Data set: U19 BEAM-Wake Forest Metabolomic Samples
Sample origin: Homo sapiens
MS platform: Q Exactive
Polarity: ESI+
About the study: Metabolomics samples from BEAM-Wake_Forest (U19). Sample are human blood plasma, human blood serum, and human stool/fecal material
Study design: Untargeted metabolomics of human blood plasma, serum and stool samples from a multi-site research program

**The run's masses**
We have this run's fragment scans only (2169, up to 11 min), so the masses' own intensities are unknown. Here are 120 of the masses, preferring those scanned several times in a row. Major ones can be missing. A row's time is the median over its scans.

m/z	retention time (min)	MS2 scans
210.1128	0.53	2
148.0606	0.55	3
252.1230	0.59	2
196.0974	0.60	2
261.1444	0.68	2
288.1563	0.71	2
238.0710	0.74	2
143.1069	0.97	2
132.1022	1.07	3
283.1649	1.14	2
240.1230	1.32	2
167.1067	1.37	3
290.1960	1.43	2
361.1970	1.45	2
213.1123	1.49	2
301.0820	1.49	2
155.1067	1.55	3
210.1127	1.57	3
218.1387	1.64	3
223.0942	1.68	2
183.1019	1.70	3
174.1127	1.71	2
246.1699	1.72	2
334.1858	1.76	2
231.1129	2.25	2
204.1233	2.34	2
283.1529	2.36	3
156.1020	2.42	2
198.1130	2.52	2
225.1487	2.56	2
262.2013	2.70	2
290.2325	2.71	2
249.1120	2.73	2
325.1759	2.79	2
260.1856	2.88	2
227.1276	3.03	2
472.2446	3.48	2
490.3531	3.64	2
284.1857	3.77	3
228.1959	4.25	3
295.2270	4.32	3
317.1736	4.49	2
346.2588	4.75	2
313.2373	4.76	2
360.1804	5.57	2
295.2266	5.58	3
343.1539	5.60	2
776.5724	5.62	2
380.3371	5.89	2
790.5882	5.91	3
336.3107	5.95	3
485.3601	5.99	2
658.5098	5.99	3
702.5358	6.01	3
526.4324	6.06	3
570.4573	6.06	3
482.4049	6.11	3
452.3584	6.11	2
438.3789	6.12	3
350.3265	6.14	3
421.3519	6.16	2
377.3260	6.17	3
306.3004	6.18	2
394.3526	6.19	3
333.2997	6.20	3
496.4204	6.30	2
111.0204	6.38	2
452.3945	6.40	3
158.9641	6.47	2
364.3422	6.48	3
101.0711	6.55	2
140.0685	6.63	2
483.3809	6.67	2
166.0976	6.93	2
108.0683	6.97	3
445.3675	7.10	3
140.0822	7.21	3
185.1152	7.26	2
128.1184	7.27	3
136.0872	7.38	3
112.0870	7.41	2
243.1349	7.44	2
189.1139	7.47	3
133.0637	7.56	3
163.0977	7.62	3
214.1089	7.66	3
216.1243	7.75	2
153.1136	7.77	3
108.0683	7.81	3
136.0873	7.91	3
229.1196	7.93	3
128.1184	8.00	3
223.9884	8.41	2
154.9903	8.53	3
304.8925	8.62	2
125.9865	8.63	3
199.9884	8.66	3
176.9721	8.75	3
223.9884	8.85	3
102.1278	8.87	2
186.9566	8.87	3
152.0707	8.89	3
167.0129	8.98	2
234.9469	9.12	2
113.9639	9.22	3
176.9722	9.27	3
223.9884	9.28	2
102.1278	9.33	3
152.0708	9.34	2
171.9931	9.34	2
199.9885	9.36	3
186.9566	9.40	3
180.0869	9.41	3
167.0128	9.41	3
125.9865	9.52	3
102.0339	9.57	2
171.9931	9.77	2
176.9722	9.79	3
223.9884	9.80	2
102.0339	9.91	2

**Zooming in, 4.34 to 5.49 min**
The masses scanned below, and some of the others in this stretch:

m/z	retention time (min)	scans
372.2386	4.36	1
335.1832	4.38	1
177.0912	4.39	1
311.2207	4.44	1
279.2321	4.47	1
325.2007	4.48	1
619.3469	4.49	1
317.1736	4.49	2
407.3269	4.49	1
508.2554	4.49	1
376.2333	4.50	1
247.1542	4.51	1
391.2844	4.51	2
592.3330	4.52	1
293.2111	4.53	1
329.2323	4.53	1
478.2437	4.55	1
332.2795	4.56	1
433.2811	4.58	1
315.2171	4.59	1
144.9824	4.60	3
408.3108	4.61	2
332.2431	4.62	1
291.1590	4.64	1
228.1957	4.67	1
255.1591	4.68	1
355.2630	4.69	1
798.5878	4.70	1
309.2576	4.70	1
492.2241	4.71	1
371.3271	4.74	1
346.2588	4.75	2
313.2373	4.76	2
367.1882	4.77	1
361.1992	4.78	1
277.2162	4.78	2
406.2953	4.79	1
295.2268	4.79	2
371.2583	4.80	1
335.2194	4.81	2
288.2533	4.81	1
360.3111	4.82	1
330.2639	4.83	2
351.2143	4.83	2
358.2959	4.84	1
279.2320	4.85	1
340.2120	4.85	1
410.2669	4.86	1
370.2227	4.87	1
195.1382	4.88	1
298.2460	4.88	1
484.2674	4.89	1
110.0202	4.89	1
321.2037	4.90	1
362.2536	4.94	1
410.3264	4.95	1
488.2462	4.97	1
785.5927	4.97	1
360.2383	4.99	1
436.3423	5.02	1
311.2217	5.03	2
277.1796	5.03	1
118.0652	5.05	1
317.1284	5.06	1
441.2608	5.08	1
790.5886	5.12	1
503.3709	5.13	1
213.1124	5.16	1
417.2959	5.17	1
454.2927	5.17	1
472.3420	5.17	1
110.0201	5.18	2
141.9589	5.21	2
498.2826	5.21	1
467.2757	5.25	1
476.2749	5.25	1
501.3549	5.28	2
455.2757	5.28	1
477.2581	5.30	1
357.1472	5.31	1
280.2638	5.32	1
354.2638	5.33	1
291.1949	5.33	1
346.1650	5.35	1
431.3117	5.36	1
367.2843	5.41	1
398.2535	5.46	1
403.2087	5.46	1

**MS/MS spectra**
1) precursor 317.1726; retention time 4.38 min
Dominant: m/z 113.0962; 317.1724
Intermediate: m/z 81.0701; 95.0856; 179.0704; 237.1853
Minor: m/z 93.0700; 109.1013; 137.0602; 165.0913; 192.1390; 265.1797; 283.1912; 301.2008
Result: Tentatively Embelin, CCCCCCCCCCCC1=C(O)C(=O)C=C(O)C1=O or a related isomer (C17H26O4, [M+Na]+). (p = 0.50).
Assigned peaks: 81.0701 = C6H9+; 93.0700 = C7H9+; 95.0856 = C7H11+; 109.1013 = C8H13+; 113.0962 = C7H13O+; 137.0602 = C8H9O2+; 165.0913 = C10H13O2+; 179.0704 = C10H11O3+; 237.1853 = C15H25O2+; 265.1797 = C16H25O3+; 317.1724 = precursor

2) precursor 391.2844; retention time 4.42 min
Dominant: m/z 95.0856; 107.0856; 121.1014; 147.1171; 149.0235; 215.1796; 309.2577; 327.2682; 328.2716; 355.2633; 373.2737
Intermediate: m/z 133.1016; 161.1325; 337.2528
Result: Likely formula C24H38O4 ([M+H]+, ion C24H39O4+). (p = 0.85). Class: Steroids and steroid derivatives.
Assigned peaks: 95.0856 = C7H11+; 107.0856 = C8H11+; 121.1014 = C9H13+; 133.1016 = C10H13+; 147.1171 = C11H15+; 149.0235 = C8H5O3+; 161.1325 = C12H17+; 215.1796 = C16H23+; 309.2577 = C23H33+; 327.2682 = C23H35O+; 337.2528 = C24H33O+; 355.2633 = C24H35O2+; 373.2737 = C24H37O3+

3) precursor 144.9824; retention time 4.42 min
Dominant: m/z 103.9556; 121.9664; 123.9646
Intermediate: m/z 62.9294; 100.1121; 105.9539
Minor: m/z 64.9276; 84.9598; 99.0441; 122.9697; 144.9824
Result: Likely inorganic or metal-containing ion. (p = 0.80)

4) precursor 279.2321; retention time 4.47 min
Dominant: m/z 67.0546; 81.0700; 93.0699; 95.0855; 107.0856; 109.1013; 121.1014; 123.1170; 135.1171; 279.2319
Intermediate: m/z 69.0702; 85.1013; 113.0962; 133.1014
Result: The ion is C18H31O2+. (p = 1.00). Class: Fatty Acyls.
Assigned peaks: 67.0546 = C5H7+; 69.0702 = C5H9+; 81.0700 = C6H9+; 85.1013 = C6H13+; 93.0699 = C7H9+; 95.0855 = C7H11+; 107.0856 = C8H11+; 109.1013 = C8H13+; 113.0962 = C7H13O+; 121.1014 = C9H13+; 123.1170 = C9H15+; 133.1014 = C10H13+; 135.1171 = C10H15+; 279.2319 = precursor

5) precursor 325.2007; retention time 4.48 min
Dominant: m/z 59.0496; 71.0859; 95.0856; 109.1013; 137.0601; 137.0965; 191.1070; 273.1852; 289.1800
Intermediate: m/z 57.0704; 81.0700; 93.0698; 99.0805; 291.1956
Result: The ion is C18H29O5+. (p = 0.93).
Assigned peaks: 57.0704 = C4H9+; 59.0496 = C3H7O+; 71.0859 = C5H11+; 81.0700 = C6H9+; 93.0698 = C7H9+; 95.0856 = C7H11+; 99.0805 = C6H11O+; 109.1013 = C8H13+; 137.0601 = C8H9O2+; 137.0965 = C9H13O+; 191.1070 = C12H15O2+; 289.1800 = C18H25O3+

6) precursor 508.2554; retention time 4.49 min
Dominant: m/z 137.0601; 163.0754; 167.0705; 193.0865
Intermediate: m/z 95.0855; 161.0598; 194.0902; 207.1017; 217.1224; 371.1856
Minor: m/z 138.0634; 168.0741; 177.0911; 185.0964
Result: Tentatively COc1cc(CCC(CC(CCc2cc(OC)c(O)c(OC)c2)OC(C)=O)OC(C)=O)ccc1O (C26H34O9, [M+NH4]+). (p = 0.54). Class: Diarylheptanoids.
Structure candidates for C26H34O9 [M+NH4]+, most likely first: COc1cc(CCC(CC(CCc2cc(OC)c(O)c(OC)c2)OC(C)=O)OC(C)=O)ccc1O (54%); something else (46%)
Assigned peaks: 95.0855 = C7H11+; 137.0601 = C8H9O2+; 161.0598 = C10H9O2+; 163.0754 = C10H11O2+; 167.0705 = C9H11O3+; 177.0911 = C11H13O2+; 185.0964 = C13H13O+; 193.0865 = C11H13O3+; 207.1017 = C12H15O3+; 217.1224 = C14H17O2+; 371.1856 = C22H27O5+

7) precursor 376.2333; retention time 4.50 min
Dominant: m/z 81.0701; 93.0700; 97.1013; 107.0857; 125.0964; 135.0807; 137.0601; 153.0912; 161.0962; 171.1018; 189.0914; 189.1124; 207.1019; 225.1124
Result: Tentative composition C18H34NO7+. This scan alone may not settle the call. (p = 0.59).
Assigned peaks: 81.0701 = C6H9+; 93.0700 = C7H9+; 97.1013 = C7H13+; 107.0857 = C8H11+; 125.0964 = C8H13O+; 135.0807 = C9H11O+; 137.0601 = C8H9O2+; 153.0912 = C9H13O2+; 161.0962 = C11H13O+; 171.1018 = C9H15O3+; 189.0914 = C12H13O2+; 189.1124 = C9H17O4+

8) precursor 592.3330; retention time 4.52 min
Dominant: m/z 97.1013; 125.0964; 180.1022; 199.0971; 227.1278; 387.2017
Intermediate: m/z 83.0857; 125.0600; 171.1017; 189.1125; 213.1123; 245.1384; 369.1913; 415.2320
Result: The ion is C28H50NO12+. (p = 0.98).
Assigned peaks: 83.0857 = C6H11+; 97.1013 = C7H13+; 125.0600 = C7H9O2+; 125.0964 = C8H13O+; 171.1017 = C9H15O3+; 180.1022 = C10H14NO2+; 189.1125 = C9H17O4+; 199.0971 = C10H15O4+; 213.1123 = C11H17O4+; 227.1278 = C12H19O4+; 245.1384 = C12H21O5+; 369.1913 = C19H29O7+; 387.2017 = C19H31O8+; 415.2320 = C21H35O8+

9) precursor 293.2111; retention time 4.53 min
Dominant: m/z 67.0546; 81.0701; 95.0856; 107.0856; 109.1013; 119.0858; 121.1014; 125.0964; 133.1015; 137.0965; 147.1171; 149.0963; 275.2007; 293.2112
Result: The ion is C18H29O3+. (p = 1.00). Class: Fatty Acyls.
Assigned peaks: 67.0546 = C5H7+; 81.0701 = C6H9+; 95.0856 = C7H11+; 107.0856 = C8H11+; 109.1013 = C8H13+; 119.0858 = C9H11+; 121.1014 = C9H13+; 125.0964 = C8H13O+; 133.1015 = C10H13+; 137.0965 = C9H13O+; 147.1171 = C11H15+; 149.0963 = C10H13O+; 275.2007 = C18H27O2+; 293.2112 = precursor

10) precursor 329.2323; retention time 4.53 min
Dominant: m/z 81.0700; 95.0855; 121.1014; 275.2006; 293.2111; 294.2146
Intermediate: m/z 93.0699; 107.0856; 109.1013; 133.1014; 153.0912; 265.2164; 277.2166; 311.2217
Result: The ion is C18H33O5+. (p = 1.00). Class: Fatty Acyls.
Assigned peaks: 81.0700 = C6H9+; 93.0699 = C7H9+; 95.0855 = C7H11+; 107.0856 = C8H11+; 109.1013 = C8H13+; 121.1014 = C9H13+; 133.1014 = C10H13+; 153.0912 = C9H13O2+; 265.2164 = C17H29O2+; 275.2006 = C18H27O2+; 293.2111 = C18H29O3+; 311.2217 = C18H31O4+

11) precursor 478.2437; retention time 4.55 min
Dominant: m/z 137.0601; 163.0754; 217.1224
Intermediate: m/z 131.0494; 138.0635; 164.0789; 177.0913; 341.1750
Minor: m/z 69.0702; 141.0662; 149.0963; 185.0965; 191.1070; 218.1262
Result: Tentatively Diacetoxy-1,7-bis-(4-hydroxy-3-methoxy-phenyl)heptane, COc1cc(CCC(CC(CCc2ccc(O)c(OC)c2)OC(C)=O)OC(C)=O)ccc1O (C25H32O8, [M+NH4]+). (p = 0.59). Class: Diarylheptanoids.
Structure candidates for C25H32O8 [M+NH4]+, most likely first: Diacetoxy-1,7-bis-(4-hydroxy-3-methoxy-phenyl)heptane, COc1cc(CCC(CC(CCc2ccc(O)c(OC)c2)OC(C)=O)OC(C)=O)ccc1O (59%); something else (41%)
Assigned peaks: 131.0494 = C9H7O+; 137.0601 = C8H9O2+; 163.0754 = C10H11O2+; 177.0913 = C11H13O2+; 185.0965 = C13H13O+; 191.1070 = C12H15O2+; 217.1224 = C14H17O2+; 341.1750 = C21H25O4+

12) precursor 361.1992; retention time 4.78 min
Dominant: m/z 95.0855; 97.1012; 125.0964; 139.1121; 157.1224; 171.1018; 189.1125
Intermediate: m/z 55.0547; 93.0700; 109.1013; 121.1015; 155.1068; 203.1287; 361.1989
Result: Tentative composition C19H30NaO5+. This ion alone may not settle the call. (p = 0.60).
Assigned peaks: 55.0547 = C4H7+; 93.0700 = C7H9+; 95.0855 = C7H11+; 97.1012 = C7H13+; 109.1013 = C8H13+; 121.1015 = C9H13+; 125.0964 = C8H13O+; 139.1121 = C9H15O+; 155.1068 = C9H15O2+; 157.1224 = C9H17O2+; 171.1018 = C9H15O3+; 189.1125 = C9H17O4+; 203.1287 = C10H19O4+; 361.1989 = precursor

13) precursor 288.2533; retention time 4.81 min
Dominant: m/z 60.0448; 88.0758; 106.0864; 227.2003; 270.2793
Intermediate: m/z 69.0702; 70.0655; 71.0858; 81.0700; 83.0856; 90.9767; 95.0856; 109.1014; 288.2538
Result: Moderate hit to Lauryl diethanolamide, CCCCCCCCCCCC(=O)N(CCO)CCO; C16H33NO3 as [M+H]+. The formula is firmer than the structure. Chain isomers are possible. (Lipids and lipid-like molecules / Fatty Acyls).
Assigned peaks: 69.0702 = C5H9+; 70.0655 = C4H8N+; 71.0858 = C5H11+; 81.0700 = C6H9+; 83.0856 = C6H11+; 88.0758 = C4H10NO+; 95.0856 = C7H11+; 106.0864 = C4H12NO2+; 109.1014 = C8H13+; 227.2003 = C14H27O2+; 288.2538 = precursor

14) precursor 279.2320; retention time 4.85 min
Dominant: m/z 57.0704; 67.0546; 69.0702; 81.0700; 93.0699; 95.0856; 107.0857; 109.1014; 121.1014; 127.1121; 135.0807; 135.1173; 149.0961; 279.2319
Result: The ion is C18H31O2+. (p = 1.00). Class: Fatty Acyls.
Assigned peaks: 57.0704 = C4H9+; 67.0546 = C5H7+; 69.0702 = C5H9+; 81.0700 = C6H9+; 93.0699 = C7H9+; 95.0856 = C7H11+; 107.0857 = C8H11+; 109.1014 = C8H13+; 121.1014 = C9H13+; 127.1121 = C8H15O+; 135.0807 = C9H11O+; 135.1173 = C10H15+; 149.0961 = C10H13O+; 279.2319 = precursor

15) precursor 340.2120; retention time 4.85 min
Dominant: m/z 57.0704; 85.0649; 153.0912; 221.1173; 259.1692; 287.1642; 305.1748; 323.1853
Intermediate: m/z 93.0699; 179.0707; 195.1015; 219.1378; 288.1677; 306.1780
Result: Likely formula C18H26O5 ([M+NH4]+, ion C18H30NO5+). (p = 0.98).
Assigned peaks: 57.0704 = C4H9+; 85.0649 = C5H9O+; 93.0699 = C7H9+; 153.0912 = C9H13O2+; 179.0707 = C10H11O3+; 195.1015 = C11H15O3+; 219.1378 = C14H19O2+; 221.1173 = C13H17O3+; 259.1692 = C17H23O2+; 287.1642 = C18H23O3+; 305.1748 = C18H25O4+; 323.1853 = C18H27O5+

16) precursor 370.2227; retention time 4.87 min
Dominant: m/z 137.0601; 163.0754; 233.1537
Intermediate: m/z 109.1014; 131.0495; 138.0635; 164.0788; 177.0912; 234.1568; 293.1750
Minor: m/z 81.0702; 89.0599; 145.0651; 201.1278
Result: Tentatively [4]-Gingerdiol 3,5-diacetate, CCCC(CC(CCc1ccc(O)c(OC)c1)OC(C)=O)OC(C)=O (C19H28O6, [M+NH4]+). (p = 0.53). Class: Phenols.
Structure candidates for C19H28O6 [M+NH4]+, most likely first: [4]-Gingerdiol 3,5-diacetate, CCCC(CC(CCc1ccc(O)c(OC)c1)OC(C)=O)OC(C)=O (53%); CCCC(CC(CCc1ccc(OC)c(O)c1)OC(C)=O)OC(C)=O (13%); something else (34%)
Assigned peaks: 81.0702 = C6H9+; 89.0599 = C4H9O2+; 109.1014 = C8H13+; 131.0495 = C9H7O+; 137.0601 = C8H9O2+; 163.0754 = C10H11O2+; 177.0912 = C11H13O2+; 201.1278 = C14H17O+; 233.1537 = C15H21O2+; 293.1750 = C17H25O4+

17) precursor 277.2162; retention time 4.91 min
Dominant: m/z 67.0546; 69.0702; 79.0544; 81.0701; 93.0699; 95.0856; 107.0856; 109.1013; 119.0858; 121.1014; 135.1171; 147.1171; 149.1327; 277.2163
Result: The ion is C18H29O2+. (p = 1.00).
Assigned peaks: 67.0546 = C5H7+; 69.0702 = C5H9+; 79.0544 = C6H7+; 81.0701 = C6H9+; 93.0699 = C7H9+; 95.0856 = C7H11+; 107.0856 = C8H11+; 109.1013 = C8H13+; 119.0858 = C9H11+; 121.1014 = C9H13+; 135.1171 = C10H15+; 147.1171 = C11H15+; 149.1327 = C11H17+; 277.2163 = precursor

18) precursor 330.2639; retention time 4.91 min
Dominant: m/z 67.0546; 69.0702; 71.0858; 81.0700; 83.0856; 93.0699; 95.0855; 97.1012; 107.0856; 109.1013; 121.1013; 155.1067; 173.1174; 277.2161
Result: Likely formula C18H32O4 ([M+NH4]+, ion C18H36NO4+). (p = 0.99).
Assigned peaks: 67.0546 = C5H7+; 69.0702 = C5H9+; 71.0858 = C5H11+; 81.0700 = C6H9+; 83.0856 = C6H11+; 93.0699 = C7H9+; 95.0855 = C7H11+; 97.1012 = C7H13+; 107.0856 = C8H11+; 109.1013 = C8H13+; 121.1013 = C9H13+; 155.1067 = C9H15O2+; 173.1174 = C9H17O3+; 277.2161 = C18H29O2+

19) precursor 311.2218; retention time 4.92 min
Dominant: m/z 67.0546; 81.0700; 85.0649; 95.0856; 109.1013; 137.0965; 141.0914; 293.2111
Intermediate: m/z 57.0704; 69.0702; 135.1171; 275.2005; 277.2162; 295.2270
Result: The ion is C18H31O4+. (p = 1.00).
Assigned peaks: 57.0704 = C4H9+; 67.0546 = C5H7+; 69.0702 = C5H9+; 81.0700 = C6H9+; 85.0649 = C5H9O+; 95.0856 = C7H11+; 109.1013 = C8H13+; 135.1171 = C10H15+; 137.0965 = C9H13O+; 141.0914 = C8H13O2+; 275.2005 = C18H27O2+; 293.2111 = C18H29O3+

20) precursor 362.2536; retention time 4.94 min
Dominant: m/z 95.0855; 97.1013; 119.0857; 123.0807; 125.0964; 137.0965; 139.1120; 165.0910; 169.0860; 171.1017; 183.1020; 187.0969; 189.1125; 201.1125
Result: The ion is C18H36NO6+. (p = 1.00). Class: Fatty Acyls.
Assigned peaks: 95.0855 = C7H11+; 97.1013 = C7H13+; 119.0857 = C9H11+; 123.0807 = C8H11O+; 125.0964 = C8H13O+; 137.0965 = C9H13O+; 139.1120 = C9H15O+; 165.0910 = C10H13O2+; 169.0860 = C9H13O3+; 171.1017 = C9H15O3+; 183.1020 = C10H15O3+; 187.0969 = C9H15O4+; 189.1125 = C9H17O4+; 201.1125 = C10H17O4+

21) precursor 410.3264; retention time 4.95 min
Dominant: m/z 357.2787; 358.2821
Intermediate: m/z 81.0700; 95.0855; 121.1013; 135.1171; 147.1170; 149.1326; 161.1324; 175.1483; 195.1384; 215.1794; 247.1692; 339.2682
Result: [M+NH4]+ of C24H40O4; probably Deoxycholic acid, CC(CCC(=O)O)C1CCC2C3CCC4CC(O)CCC4(C)C3CC(O)C12C or a near isomer. (p = 0.85). Class: Steroids and steroid derivatives.
Structure candidates for C24H40O4 [M+NH4]+, most likely first: Deoxycholic acid, CC(CCC(=O)O)C1CCC2C3CCC4CC(O)CCC4(C)C3CC(O)C12C (41%); Hyodeoxycholic acid, CC(CCC(=O)O)C1CCC2C3CC(O)C4CC(O)CCC4(C)C3CCC12C (8%); ChenoDeoxyCholic acid, CC(CCC(=O)O)C1CCC2C3C(O)CC4CC(O)CCC4(C)C3CCC12C (8%); CC(CCC(=O)O)C1CCC2C3CCC4CC(O)CCC4(C)C3C(O)CC12C (4%); 11beta,12beta-Dihydroxy-5beta-cholan-24-oic Acid, CC(CCC(=O)O)C1CCC2C3CCC4CCCCC4(C)C3C(O)C(O)C12C (4%); something else (35%)
Assigned peaks: 81.0700 = C6H9+; 95.0855 = C7H11+; 121.1013 = C9H13+; 135.1171 = C10H15+; 147.1170 = C11H15+; 149.1326 = C11H17+; 161.1324 = C12H17+; 175.1483 = C13H19+; 195.1384 = C12H19O2+; 215.1794 = C16H23+; 339.2682 = C24H35O+; 357.2787 = C24H37O2+

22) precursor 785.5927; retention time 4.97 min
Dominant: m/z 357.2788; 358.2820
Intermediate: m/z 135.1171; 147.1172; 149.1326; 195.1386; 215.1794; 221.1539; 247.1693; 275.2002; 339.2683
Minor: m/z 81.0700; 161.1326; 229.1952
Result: Appears at about the same time as scan 21, and the two masses fit one molecule, C24H40O4, as [M+NH4]+ there and [2M+H]+ here. So this ion is probably C48H81O8+.
Assigned peaks: 81.0700 = C6H9+; 135.1171 = C10H15+; 147.1172 = C11H15+; 149.1326 = C11H17+; 161.1326 = C12H17+; 195.1386 = C12H19O2+; 215.1794 = C16H23+; 221.1539 = C14H21O2+; 229.1952 = C17H25+; 247.1693 = C16H23O2+; 275.2002 = C18H27O2+; 339.2683 = C24H35O+; 357.2788 = C24H37O2+

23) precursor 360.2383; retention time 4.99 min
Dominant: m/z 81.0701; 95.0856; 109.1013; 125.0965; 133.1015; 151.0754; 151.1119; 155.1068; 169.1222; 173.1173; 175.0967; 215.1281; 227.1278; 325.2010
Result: The ion is C18H34NO6+. (p = 0.96).
Assigned peaks: 81.0701 = C6H9+; 95.0856 = C7H11+; 109.1013 = C8H13+; 125.0965 = C8H13O+; 133.1015 = C10H13+; 151.0754 = C9H11O2+; 151.1119 = C10H15O+; 155.1068 = C9H15O2+; 169.1222 = C10H17O2+; 173.1173 = C9H17O3+; 175.0967 = C8H15O4+; 215.1281 = C11H19O4+; 227.1278 = C12H19O4+; 325.2010 = C18H29O5+

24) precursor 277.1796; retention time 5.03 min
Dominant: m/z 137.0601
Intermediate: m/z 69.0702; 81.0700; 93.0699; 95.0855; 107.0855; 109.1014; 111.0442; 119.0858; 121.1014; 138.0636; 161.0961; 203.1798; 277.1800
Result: The ion is C17H25O3+. (p = 1.00).
Assigned peaks: 69.0702 = C5H9+; 81.0700 = C6H9+; 93.0699 = C7H9+; 95.0855 = C7H11+; 107.0855 = C8H11+; 109.1014 = C8H13+; 111.0442 = C6H7O2+; 119.0858 = C9H11+; 121.1014 = C9H13+; 137.0601 = C8H9O2+; 161.0961 = C11H13O+; 203.1798 = C15H23+; 277.1800 = precursor

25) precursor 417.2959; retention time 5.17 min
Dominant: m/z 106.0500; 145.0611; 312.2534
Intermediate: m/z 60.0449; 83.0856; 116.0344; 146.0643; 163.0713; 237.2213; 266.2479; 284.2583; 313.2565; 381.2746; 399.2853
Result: Likely formula C21H40N2O6 ([M+H]+, ion C21H41N2O6+). (p = 1.00). Class: Carboxylic acids and derivatives.
Structure candidates for C21H40N2O6 [M+H]+, most likely first: CCCCCCCCCCCCCC(O)CC(=O)NCC(=O)NC(CO)C(=O)O (in silico) (15%); CC(C)CCCCCCCCCCC(O)CC(=O)NCC(=O)NC(CO)C(=O)O (in silico) (6%); something else (79%)
Assigned peaks: 60.0449 = C2H6NO+; 83.0856 = C6H11+; 106.0500 = C3H8NO3+; 116.0344 = C4H6NO3+; 145.0611 = C5H9N2O3+; 163.0713 = C5H11N2O4+; 237.2213 = C16H29O+; 266.2479 = C17H32NO+; 284.2583 = C17H34NO2+; 312.2534 = C18H34NO3+; 381.2746 = C21H37N2O4+; 399.2853 = C21H39N2O5+

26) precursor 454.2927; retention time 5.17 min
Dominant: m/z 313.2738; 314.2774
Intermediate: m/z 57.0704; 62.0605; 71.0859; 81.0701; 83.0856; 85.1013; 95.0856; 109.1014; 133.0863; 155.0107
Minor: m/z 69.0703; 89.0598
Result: Fragments are those of a lysophosphatidylethanolamine. Mass fits LPE 16:0, C21H44NO7P, as [M+H]+.
Assigned peaks: 57.0704 = C4H9+; 62.0605 = C2H8NO+; 69.0703 = C5H9+; 71.0859 = C5H11+; 81.0701 = C6H9+; 83.0856 = C6H11+; 85.1013 = C6H13+; 89.0598 = C4H9O2+; 95.0856 = C7H11+; 109.1014 = C8H13+; 133.0863 = C6H13O3+; 155.0107 = C3H8O5P+; 313.2738 = C19H37O3+

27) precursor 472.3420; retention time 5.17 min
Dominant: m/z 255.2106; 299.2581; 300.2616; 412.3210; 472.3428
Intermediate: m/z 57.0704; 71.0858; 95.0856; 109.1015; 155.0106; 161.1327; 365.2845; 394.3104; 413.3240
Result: Tentative composition C29H46NO4+. (p = 0.83).
Assigned peaks: 57.0704 = C4H9+; 71.0858 = C5H11+; 95.0856 = C7H11+; 109.1015 = C8H13+; 161.1327 = C12H17+; 255.2106 = C19H27+; 299.2581 = C18H35O3+; 365.2845 = C26H37O+; 394.3104 = C27H40NO+; 412.3210 = C27H42NO2+; 472.3428 = precursor

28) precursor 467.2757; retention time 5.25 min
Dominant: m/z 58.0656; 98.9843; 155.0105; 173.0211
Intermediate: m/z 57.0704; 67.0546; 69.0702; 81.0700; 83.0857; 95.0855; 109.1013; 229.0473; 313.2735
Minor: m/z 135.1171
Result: Fragments with one fitting formula: 109.1013 C8H13+, 95.0855 C7H11+, 83.0857 C6H11+, 81.0700 C6H9+, 69.0702 C5H9+, 67.0546 C5H7+, 58.0656 C3H8N+, 57.0704 C4H9+. Formula: undetermined. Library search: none.

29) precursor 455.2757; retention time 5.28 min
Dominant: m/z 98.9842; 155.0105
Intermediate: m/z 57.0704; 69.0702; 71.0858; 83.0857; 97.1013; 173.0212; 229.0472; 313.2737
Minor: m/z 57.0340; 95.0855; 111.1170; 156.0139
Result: A weak lead: LPG O-15:1, C21H43O8P, [M+H]+. (p = 0.51).
Assigned peaks: 57.0340 = C3H5O+; 57.0704 = C4H9+; 69.0702 = C5H9+; 71.0858 = C5H11+; 83.0857 = C6H11+; 97.1013 = C7H13+; 98.9842 = H4O4P+; 155.0105 = C3H8O5P+; 173.0212 = C3H10O6P+; 229.0472 = C6H14O7P+; 313.2737 = C19H37O3+

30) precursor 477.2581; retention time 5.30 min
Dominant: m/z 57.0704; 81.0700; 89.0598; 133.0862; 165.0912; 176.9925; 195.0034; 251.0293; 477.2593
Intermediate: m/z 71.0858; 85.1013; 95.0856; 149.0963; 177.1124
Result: Appears at about the same time as scan 29, and the two masses fit one molecule, C21H43O8P, as [M+H]+ there and [M+Na]+ here. From this scan alone: Fragments with one fitting formula: 149.0963 C10H13O+, 133.0862 C6H13O3+, 95.0856 C7H11+, 89.0598 C4H9O2+, 85.1013 C6H13+, 81.0700 C6H9+, 71.0858 C5H11+, 57.0704 C4H9+. Commonly read as 133.0862 (polyethylene glycol unit), 89.0598 (polyethylene glycol unit), though other structures fit. Formula: undetermined. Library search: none.

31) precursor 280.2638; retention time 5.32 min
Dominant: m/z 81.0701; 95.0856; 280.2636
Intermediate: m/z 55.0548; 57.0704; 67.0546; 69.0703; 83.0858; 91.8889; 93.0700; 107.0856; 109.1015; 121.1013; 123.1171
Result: Tentative composition C18H34NO+. (p = 0.74).
Assigned peaks: 55.0548 = C4H7+; 57.0704 = C4H9+; 67.0546 = C5H7+; 69.0703 = C5H9+; 81.0701 = C6H9+; 83.0858 = C6H11+; 93.0700 = C7H9+; 95.0856 = C7H11+; 107.0856 = C8H11+; 109.1015 = C8H13+; 121.1013 = C9H13+; 123.1171 = C9H15+; 280.2636 = precursor

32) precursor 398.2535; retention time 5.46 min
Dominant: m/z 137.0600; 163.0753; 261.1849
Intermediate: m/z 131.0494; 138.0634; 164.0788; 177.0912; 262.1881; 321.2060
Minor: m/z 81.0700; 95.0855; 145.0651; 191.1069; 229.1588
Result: Tentatively Diacetoxy-6-gingerdiol, CCCCCC(CC(CCc1ccc(O)c(OC)c1)OC(C)=O)OC(C)=O or a related isomer (C21H32O6, [M+NH4]+). (p = 0.65). Class: Fatty Acyls.
Assigned peaks: 131.0494 = C9H7O+; 137.0600 = C8H9O2+; 163.0753 = C10H11O2+; 177.0912 = C11H13O2+; 261.1849 = C17H25O2+; 321.2060 = C19H29O4+

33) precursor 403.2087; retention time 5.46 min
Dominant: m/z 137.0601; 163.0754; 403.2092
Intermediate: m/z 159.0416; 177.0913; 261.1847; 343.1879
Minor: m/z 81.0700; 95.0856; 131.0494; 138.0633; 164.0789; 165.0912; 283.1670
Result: Appears at about the same time as scan 32, and the two masses fit one molecule, C21H32O6, as [M+NH4]+ there and [M+Na]+ here. [M+Na]+ of C21H32O6; probably Diacetoxy-6-gingerdiol, CCCCCC(CC(CCc1ccc(O)c(OC)c1)OC(C)=O)OC(C)=O or a near isomer. (p = 0.75). Class: Fatty Acyls.
Assigned peaks: 81.0700 = C6H9+; 95.0856 = C7H11+; 131.0494 = C9H7O+; 137.0601 = C8H9O2+; 159.0416 = C8H8NaO2+; 163.0754 = C10H11O2+; 165.0912 = C10H13O2+; 177.0913 = C11H13O2+; 261.1847 = C17H25O2+; 283.1670 = C17H24NaO2+; 343.1879 = C19H28NaO4+; 403.2092 = precursor

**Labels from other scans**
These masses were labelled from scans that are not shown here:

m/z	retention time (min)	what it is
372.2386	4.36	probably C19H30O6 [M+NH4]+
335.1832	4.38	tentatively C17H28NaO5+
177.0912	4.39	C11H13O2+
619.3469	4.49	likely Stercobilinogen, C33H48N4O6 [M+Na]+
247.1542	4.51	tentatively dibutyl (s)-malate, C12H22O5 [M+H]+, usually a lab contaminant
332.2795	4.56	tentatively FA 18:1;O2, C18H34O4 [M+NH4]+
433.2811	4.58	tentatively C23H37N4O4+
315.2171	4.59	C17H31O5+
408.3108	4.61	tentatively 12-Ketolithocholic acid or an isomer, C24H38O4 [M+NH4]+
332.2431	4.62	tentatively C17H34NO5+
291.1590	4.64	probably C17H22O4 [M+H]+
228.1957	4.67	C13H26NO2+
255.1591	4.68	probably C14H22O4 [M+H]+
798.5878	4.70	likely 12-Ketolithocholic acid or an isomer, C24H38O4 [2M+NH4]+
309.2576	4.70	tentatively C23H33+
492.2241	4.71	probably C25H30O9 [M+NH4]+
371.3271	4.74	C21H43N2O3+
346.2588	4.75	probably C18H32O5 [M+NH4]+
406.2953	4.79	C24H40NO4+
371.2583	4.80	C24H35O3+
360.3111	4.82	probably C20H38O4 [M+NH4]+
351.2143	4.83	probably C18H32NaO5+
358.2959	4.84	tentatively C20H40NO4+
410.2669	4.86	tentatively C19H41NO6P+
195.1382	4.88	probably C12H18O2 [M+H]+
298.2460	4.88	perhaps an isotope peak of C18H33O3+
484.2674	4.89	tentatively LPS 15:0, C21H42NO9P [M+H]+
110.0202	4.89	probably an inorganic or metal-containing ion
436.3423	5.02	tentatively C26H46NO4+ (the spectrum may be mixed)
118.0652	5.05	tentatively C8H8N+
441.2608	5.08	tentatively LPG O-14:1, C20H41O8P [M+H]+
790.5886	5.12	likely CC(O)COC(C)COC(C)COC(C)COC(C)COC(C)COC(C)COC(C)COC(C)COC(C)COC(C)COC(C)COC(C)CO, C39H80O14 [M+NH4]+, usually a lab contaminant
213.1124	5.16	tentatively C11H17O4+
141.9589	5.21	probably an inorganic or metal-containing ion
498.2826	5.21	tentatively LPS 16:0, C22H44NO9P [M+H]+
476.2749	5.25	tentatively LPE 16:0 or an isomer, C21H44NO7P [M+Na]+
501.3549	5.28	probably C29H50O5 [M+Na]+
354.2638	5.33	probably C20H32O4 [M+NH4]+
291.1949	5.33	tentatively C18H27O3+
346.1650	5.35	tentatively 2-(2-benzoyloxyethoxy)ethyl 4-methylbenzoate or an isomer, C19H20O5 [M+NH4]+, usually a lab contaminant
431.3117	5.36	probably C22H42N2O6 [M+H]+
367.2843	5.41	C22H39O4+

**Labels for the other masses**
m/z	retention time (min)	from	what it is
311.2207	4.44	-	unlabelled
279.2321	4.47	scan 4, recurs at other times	C18H31O2+ (perhaps background, or a peak's tail)
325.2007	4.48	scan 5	C18H29O5+
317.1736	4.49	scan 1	tentatively Embelin or an isomer, C17H26O4 [M+Na]+
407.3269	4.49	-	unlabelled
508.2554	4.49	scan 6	tentatively COc1cc(CCC(CC(CCc2cc(OC)c(O)c(OC)c2)OC(C)=O)OC(C)=O)ccc1O, C26H34O9 [M+NH4]+
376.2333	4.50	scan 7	tentatively C18H34NO7+
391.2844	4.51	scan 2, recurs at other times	probably C24H38O4 [M+H]+ (perhaps background, or a peak's tail)
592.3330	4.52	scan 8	C28H50NO12+
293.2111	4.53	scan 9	C18H29O3+
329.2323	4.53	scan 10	C18H33O5+
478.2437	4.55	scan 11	tentatively Diacetoxy-1,7-bis-(4-hydroxy-3-methoxy-phenyl)heptane, C25H32O8 [M+NH4]+
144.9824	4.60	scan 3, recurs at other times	probably an inorganic or metal-containing ion (perhaps background, or a peak's tail)
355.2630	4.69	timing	probably [M+H-2H2O]+ of the molecule that gives 798.5878 (likely 12-Ketolithocholic acid or an isomer)
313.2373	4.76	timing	probably [M+H]+ of the molecule that gives 330.2639 (C18H32O4)
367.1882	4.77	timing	probably [M+K]+ of the molecule that gives 346.2588 (C18H32O5)
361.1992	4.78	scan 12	tentatively C19H30NaO5+
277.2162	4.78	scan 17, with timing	probably [M+H-2H2O]+ of the molecule that gives 330.2639 (C18H32O4)
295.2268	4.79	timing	probably [M+H-H2O]+ of the molecule that gives 330.2639 (C18H32O4)
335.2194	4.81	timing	probably [M+Na]+ of the molecule that gives 330.2639 (C18H32O4)
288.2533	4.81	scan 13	tentatively Lauryl diethanolamide or an isomer, C16H33NO3 [M+H]+, usually a lab contaminant
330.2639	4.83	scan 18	probably C18H32O4 [M+NH4]+
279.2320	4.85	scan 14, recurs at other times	C18H31O2+ (perhaps background, or a peak's tail)
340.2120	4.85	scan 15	probably C18H26O5 [M+NH4]+
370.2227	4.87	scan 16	tentatively [4]-Gingerdiol 3,5-diacetate, C19H28O6 [M+NH4]+
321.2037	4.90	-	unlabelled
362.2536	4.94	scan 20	C18H36NO6+
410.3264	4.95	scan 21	likely Deoxycholic acid or an isomer, C24H40O4 [M+NH4]+
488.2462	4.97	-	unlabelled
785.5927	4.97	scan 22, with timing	probably [2M+H]+ of the molecule that gives 410.3264 (likely Deoxycholic acid or an isomer)
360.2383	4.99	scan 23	C18H34NO6+
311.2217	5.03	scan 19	C18H31O4+
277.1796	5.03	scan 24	C17H25O3+
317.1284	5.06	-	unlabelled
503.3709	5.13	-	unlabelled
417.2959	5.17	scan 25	probably C21H40N2O6 [M+H]+
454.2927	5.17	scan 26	LPE 16:0, C21H44NO7P [M+H]+
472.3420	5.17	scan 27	tentatively C29H46NO4+
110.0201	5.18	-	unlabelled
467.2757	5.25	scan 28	unlabelled
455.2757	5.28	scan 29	tentatively LPG O-15:1, C21H43O8P [M+H]+
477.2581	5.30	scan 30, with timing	probably [M+Na]+ of the molecule that gives 455.2757 (tentatively LPG O-15:1)
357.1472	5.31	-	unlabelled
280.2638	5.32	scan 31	tentatively C18H34NO+
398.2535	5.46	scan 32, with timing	probably [M+NH4]+ of the molecule that gives 403.2087 (likely Diacetoxy-6-gingerdiol or an isomer)
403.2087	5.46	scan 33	likely Diacetoxy-6-gingerdiol or an isomer, C21H32O6 [M+Na]+

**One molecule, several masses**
- At 4.70 min, 2 masses probably come from one molecule, likely 12-Ketolithocholic acid or an isomer (C24H38O4): 798.5878 [2M+NH4]+ and 355.2630 [M+H-2H2O]+.
- At 4.75 min, 2 masses probably come from one molecule, C18H32O5: 346.2588 [M+NH4]+ and 367.1882 [M+K]+.
- At 4.83 min, 5 masses probably come from one molecule, C18H32O4: 330.2639 [M+NH4]+, 313.2373 [M+H]+, 335.2194 [M+Na]+, 295.2268 [M+H-H2O]+ and 277.2162 [M+H-2H2O]+.
- At 4.95 min, 2 masses probably come from one molecule, likely Deoxycholic acid or an isomer (C24H40O4): 410.3264 [M+NH4]+ and 785.5927 [2M+H]+.
- At 5.28 min, 2 masses probably come from one molecule, tentatively LPG O-15:1 (C21H43O8P): 455.2757 [M+H]+ and 477.2581 [M+Na]+.
- At 5.46 min, 2 masses probably come from one molecule, likely Diacetoxy-6-gingerdiol or an isomer (C21H32O6): 403.2087 [M+Na]+ and 398.2535 [M+NH4]+.